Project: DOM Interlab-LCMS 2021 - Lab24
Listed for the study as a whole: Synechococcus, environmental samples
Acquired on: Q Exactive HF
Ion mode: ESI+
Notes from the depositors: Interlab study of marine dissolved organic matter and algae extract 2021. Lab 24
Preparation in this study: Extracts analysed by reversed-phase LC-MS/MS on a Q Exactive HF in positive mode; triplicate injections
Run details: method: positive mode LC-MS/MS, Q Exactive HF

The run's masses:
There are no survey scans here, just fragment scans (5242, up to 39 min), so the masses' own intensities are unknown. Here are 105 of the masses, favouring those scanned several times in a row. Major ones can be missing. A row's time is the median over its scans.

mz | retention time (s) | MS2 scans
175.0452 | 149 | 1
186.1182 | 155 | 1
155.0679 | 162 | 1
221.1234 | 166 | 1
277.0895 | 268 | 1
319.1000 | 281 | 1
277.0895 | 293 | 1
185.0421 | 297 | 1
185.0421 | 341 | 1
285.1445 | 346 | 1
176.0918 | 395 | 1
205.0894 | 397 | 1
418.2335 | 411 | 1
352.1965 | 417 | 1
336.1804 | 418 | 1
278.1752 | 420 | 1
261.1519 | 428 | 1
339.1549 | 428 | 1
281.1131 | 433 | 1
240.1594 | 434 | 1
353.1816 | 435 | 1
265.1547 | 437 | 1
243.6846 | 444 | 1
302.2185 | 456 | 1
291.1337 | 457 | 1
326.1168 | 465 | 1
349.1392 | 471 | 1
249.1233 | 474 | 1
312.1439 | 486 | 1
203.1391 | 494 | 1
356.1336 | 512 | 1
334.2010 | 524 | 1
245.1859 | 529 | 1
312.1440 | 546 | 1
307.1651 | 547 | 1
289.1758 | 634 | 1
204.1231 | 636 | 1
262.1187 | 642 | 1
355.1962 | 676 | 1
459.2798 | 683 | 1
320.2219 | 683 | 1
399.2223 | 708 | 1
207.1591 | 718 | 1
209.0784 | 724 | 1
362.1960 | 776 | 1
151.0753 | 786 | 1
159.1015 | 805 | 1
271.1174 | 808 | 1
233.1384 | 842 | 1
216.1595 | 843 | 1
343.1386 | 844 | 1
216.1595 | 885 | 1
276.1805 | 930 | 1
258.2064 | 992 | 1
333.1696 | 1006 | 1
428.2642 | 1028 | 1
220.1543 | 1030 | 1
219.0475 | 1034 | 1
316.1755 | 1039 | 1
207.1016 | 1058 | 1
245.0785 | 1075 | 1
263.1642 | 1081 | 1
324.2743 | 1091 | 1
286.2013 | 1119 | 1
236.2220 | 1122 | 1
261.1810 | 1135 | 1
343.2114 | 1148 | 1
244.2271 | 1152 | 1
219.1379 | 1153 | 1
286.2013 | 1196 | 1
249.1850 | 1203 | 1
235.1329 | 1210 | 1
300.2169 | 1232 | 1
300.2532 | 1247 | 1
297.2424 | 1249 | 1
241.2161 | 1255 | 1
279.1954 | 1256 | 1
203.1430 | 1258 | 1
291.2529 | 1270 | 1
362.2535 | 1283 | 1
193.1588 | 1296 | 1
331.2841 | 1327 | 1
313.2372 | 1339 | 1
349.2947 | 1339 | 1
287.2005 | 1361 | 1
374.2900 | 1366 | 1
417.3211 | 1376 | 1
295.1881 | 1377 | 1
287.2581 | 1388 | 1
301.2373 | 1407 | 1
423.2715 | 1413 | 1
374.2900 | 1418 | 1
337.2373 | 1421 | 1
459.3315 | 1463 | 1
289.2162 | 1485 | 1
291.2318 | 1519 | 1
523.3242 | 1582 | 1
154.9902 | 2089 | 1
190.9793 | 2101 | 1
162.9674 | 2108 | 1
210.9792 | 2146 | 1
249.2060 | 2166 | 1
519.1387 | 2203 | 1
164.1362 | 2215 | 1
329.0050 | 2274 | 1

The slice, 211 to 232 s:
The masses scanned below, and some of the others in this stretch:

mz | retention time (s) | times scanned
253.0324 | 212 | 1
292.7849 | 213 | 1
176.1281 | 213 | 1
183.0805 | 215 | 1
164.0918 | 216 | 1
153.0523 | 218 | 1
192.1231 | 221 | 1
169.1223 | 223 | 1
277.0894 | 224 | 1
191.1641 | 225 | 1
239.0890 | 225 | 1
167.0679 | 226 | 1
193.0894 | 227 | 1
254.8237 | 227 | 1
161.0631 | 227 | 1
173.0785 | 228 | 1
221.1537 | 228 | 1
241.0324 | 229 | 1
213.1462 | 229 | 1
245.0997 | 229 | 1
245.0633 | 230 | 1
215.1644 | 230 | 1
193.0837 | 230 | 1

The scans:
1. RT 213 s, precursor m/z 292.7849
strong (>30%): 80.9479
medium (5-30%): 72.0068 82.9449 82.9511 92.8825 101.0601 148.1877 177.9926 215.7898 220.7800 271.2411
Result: Reads as inorganic or metal-containing ion.

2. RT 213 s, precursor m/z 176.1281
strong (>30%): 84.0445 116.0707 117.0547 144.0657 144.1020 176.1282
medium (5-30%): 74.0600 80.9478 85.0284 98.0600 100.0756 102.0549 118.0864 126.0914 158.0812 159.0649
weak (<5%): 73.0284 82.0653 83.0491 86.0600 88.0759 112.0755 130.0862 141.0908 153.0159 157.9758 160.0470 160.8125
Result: C8H18NO3+; most likely C8H17NO3 as [M+H]+. No structure assigned.
Assigned peaks:
176.1282 = precursor
144.1020 = C7H14NO2+
141.0908 = C8H13O2+
130.0862 = C6H12NO2+
126.0914 = C7H12NO+
118.0864 = C5H12NO2+
117.0547 = C5H9O3+
116.0707 = C5H10NO2+
112.0755 = C6H10NO+
102.0549 = C4H8NO2+
100.0756 = C5H10NO+
98.0600 = C5H8NO+
88.0759 = C4H10NO+
86.0600 = C4H8NO+
85.0284 = C4H5O2+
84.0445 = C4H6NO+
83.0491 = C5H7O+
82.0653 = C5H8N+
74.0600 = C3H8NO+
73.0284 = C3H5O2+

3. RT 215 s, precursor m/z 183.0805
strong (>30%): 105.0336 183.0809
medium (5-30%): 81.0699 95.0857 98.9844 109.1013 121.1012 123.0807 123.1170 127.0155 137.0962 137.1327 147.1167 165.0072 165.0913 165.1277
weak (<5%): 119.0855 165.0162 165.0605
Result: C13H11O+; most likely C13H10O as [M+H]+. No structure assigned.
Assigned peaks:
183.0809 = precursor
105.0336 = C7H5O+
Structure candidates for C13H10O [M+H]+, most likely first:
Benzophenone, O=C(c1ccccc1)c1ccccc1: 0.36
other: 0.64

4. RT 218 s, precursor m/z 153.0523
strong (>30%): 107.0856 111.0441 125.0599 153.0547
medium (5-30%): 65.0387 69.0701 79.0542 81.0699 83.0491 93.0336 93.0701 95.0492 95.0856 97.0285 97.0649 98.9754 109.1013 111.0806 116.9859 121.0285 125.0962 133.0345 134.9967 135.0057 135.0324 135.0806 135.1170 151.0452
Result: Low-mass fragments fit 111.0441 C6H7O2+, 97.0649 C6H9O+, 97.0285 C5H5O2+, 83.0491 C5H7O+, 81.0699 C6H9+, 69.0701 C5H9+. No formula scored well. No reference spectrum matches.

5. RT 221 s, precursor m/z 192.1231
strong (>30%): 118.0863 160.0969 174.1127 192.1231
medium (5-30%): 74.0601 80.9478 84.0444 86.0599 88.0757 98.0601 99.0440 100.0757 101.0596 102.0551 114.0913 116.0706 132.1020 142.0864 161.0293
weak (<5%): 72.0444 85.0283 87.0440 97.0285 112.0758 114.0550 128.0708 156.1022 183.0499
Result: C8H18NO4+; most likely C8H17NO4 as [M+H]+. No structure assigned.
Assigned peaks:
192.1231 = precursor
174.1127 = C8H16NO3+
160.0969 = C7H14NO3+
156.1022 = C8H14NO2+
142.0864 = C7H12NO2+
132.1020 = C6H14NO2+
128.0708 = C6H10NO2+
118.0863 = C5H12NO2+
116.0706 = C5H10NO2+
114.0913 = C6H12NO+
114.0550 = C5H8NO2+
112.0758 = C6H10NO+
102.0551 = C4H8NO2+
101.0596 = C5H9O2+
100.0757 = C5H10NO+
99.0440 = C5H7O2+
98.0601 = C5H8NO+
97.0285 = C5H5O2+
88.0757 = C4H10NO+
87.0440 = C4H7O2+
86.0599 = C4H8NO+
85.0283 = C4H5O2+
84.0444 = C4H6NO+
74.0601 = C3H8NO+
72.0444 = C3H6NO+

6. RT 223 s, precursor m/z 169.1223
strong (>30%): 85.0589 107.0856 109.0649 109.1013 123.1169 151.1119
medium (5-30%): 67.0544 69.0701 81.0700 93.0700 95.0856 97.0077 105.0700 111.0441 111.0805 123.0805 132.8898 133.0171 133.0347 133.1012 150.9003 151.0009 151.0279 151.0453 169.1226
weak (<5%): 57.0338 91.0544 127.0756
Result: C10H17O2+; most likely C10H16O2 as [M+H]+. No structure assigned.
Assigned peaks:
169.1226 = precursor
151.1119 = C10H15O+
133.1012 = C10H13+
127.0756 = C7H11O2+
123.1169 = C9H15+
123.0805 = C8H11O+
111.0805 = C7H11O+
111.0441 = C6H7O2+
109.1013 = C8H13+
109.0649 = C7H9O+
107.0856 = C8H11+
105.0700 = C8H9+
95.0856 = C7H11+
93.0700 = C7H9+
91.0544 = C7H7+
81.0700 = C6H9+
69.0701 = C5H9+
67.0544 = C5H7+
57.0338 = C3H5O+

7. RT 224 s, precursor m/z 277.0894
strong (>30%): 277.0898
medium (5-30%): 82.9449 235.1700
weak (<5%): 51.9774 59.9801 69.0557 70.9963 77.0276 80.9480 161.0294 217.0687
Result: Composition C9H18NaO8+; not identified further. This ion alone may not settle the call.

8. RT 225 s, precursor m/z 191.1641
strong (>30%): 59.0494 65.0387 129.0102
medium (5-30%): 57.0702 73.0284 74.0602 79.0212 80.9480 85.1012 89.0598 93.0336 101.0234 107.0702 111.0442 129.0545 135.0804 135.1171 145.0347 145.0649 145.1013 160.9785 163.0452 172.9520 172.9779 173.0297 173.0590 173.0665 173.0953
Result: C10H23O3+; most likely C10H22O3 as [M+H]+. No structure assigned.

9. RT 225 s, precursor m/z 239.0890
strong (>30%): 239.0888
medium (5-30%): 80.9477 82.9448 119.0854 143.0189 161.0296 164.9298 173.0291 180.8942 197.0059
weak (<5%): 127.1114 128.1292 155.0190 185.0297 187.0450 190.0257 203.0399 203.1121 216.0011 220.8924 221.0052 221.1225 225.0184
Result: Ion formula probably C10H16NaO5+. This ion alone may not settle the call.

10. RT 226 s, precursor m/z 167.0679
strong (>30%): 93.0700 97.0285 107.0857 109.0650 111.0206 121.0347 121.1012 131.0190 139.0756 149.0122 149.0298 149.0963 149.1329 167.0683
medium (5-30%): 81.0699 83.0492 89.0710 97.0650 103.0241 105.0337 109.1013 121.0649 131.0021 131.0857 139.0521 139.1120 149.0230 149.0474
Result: Low-mass fragments fit 97.0650 C6H9O+, 97.0285 C5H5O2+, 89.0710 C3H9N2O+, 83.0492 C5H7O+, 81.0699 C6H9+. No formula scored well. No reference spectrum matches.

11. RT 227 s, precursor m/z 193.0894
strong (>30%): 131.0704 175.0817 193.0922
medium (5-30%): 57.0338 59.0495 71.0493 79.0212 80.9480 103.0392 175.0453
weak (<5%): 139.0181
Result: Low-mass fragments fit 131.0704 C6H11O3+, 103.0392 C4H7O3+, 71.0493 C4H7O+, 59.0495 C3H7O+, 57.0338 C3H5O+. No formula scored well. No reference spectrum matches.

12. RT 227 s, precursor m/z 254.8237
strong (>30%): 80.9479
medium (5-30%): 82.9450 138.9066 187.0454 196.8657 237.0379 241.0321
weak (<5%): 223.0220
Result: Reads as inorganic or metal-containing ion.

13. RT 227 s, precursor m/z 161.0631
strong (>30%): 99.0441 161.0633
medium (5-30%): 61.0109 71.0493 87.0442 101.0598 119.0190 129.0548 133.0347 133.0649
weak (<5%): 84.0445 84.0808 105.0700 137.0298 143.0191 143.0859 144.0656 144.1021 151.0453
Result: Ion formula probably C7H13O2S+. The call may need more than this one scan.
Assigned peaks:
161.0633 = precursor
101.0598 = C5H9O2+
99.0441 = C5H7O2+
87.0442 = C4H7O2+
71.0493 = C4H7O+
61.0109 = C2H5S+

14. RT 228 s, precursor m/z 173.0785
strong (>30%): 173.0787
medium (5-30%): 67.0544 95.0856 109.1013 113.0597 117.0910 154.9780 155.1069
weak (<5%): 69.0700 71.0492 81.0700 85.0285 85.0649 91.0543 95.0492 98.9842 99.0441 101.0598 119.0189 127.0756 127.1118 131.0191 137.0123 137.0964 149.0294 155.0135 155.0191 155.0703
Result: C6H14NaO4+; most likely C6H14O4 as [M+Na]+. No structure assigned.

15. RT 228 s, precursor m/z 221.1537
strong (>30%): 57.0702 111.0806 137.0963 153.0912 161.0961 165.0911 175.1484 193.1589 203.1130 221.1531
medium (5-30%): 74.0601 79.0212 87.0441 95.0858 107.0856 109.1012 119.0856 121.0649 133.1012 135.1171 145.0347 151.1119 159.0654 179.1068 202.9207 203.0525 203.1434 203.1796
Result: C14H21O2+; most likely C14H20O2 as [M+H]+. No structure assigned.
Assigned peaks:
221.1531 = precursor
203.1434 = C14H19O+
193.1589 = C13H21O+
179.1068 = C11H15O2+
175.1484 = C13H19+
165.0911 = C10H13O2+
161.0961 = C11H13O+
153.0912 = C9H13O2+
151.1119 = C10H15O+
137.0963 = C9H13O+
135.1171 = C10H15+
133.1012 = C10H13+
121.0649 = C8H9O+
119.0856 = C9H11+
111.0806 = C7H11O+
109.1012 = C8H13+
107.0856 = C8H11+
95.0858 = C7H11+
87.0441 = C4H7O2+
57.0702 = C4H9+
Structure candidates for C14H20O2 [M+H]+, most likely first:
2,6-Di-tert-butyl-1,4-benzoquinone, CC(C)(C)C1=CC(=O)C=C(C(C)(C)C)C1=O: 0.06
3,5-Di-tert-butyl-o-benzoquinone, CC(C)(C)C1=CC(=O)C(=O)C(C(C)(C)C)=C1: 0.06
other: 0.88

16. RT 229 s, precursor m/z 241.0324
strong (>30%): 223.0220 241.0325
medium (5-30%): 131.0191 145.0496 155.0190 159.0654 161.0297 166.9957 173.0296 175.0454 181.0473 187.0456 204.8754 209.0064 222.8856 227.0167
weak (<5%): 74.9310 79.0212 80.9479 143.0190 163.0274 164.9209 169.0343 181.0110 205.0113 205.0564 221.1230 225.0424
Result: Mass differences fit H2O to 223.0220, CH4O to 209.0064. Low-mass fragments fit 145.0496 C6H9O4+. No formula scored well. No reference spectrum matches.

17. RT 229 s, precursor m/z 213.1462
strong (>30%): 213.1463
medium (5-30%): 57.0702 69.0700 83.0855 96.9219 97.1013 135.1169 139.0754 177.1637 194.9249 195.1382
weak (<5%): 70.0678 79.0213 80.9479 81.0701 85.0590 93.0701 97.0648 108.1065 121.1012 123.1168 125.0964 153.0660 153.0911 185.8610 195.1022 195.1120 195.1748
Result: Composition C10H22NaO3+; not identified further. This ion alone may not settle the call.

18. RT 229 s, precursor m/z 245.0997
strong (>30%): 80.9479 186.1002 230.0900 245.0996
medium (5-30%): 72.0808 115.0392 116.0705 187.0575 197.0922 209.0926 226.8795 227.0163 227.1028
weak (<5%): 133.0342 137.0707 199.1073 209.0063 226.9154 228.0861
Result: Low-mass fragments fit 116.0705 C5H10NO2+, 72.0808 C4H10N+. No formula scored well. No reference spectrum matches.

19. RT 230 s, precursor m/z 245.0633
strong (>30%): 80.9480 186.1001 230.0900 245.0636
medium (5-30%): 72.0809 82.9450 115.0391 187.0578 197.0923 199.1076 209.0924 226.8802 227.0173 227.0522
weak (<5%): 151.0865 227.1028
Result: Low-mass fragments fit 115.0391 C5H7O3+. No formula scored well. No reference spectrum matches.

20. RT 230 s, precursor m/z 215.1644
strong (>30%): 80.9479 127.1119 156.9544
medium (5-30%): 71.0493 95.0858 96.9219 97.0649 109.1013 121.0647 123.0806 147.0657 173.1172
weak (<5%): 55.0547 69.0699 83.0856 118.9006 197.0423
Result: Ion formula probably C12H23O3+.

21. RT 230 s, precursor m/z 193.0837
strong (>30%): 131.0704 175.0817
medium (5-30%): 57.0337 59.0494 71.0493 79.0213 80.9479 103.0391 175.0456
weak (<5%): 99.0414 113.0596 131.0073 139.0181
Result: Low-mass fragments fit 131.0704 C6H11O3+, 103.0391 C4H7O3+, 71.0493 C4H7O+, 59.0494 C3H7O+, 57.0337 C3H5O+. No formula scored well. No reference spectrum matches.

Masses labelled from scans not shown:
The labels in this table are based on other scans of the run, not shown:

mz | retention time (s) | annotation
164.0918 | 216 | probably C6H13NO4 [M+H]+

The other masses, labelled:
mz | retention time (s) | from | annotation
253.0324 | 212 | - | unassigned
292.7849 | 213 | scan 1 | probably an inorganic or metal-containing ion
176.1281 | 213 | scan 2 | probably C8H17NO3 [M+H]+
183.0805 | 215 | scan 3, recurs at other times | probably C13H10O [M+H]+ (perhaps background, or a peak's tail)
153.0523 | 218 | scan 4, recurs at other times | unassigned (perhaps background, or a peak's tail)
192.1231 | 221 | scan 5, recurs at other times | probably C8H17NO4 [M+H]+ (perhaps background, or a peak's tail)
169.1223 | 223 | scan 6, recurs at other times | probably C10H16O2 [M+H]+ (perhaps background, or a peak's tail)
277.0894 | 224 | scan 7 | probably C9H18NaO8+
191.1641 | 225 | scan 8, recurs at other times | probably C10H22O3 [M+H]+ (perhaps background, or a peak's tail)
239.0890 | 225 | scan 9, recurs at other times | tentatively C10H16NaO5+ (perhaps background, or a peak's tail)
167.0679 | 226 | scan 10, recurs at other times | unassigned (perhaps background, or a peak's tail)
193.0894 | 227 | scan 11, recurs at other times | unassigned (perhaps background, or a peak's tail)
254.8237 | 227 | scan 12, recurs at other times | probably an inorganic or metal-containing ion (perhaps background, or a peak's tail)
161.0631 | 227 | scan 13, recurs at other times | tentatively C7H13O2S+ (perhaps background, or a peak's tail)
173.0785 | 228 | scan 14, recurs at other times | probably C6H14O4 [M+Na]+ (perhaps background, or a peak's tail)
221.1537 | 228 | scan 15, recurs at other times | probably C14H20O2 [M+H]+ (perhaps background, or a peak's tail)
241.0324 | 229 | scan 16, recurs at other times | unassigned (perhaps background, or a peak's tail)
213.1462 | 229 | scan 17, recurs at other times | probably C10H22NaO3+ (perhaps background, or a peak's tail)
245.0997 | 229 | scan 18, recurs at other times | unassigned (perhaps background, or a peak's tail)
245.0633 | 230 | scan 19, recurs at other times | unassigned (perhaps background, or a peak's tail)
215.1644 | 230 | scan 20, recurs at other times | tentatively C12H23O3+ (perhaps background, or a peak's tail)
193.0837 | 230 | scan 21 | unassigned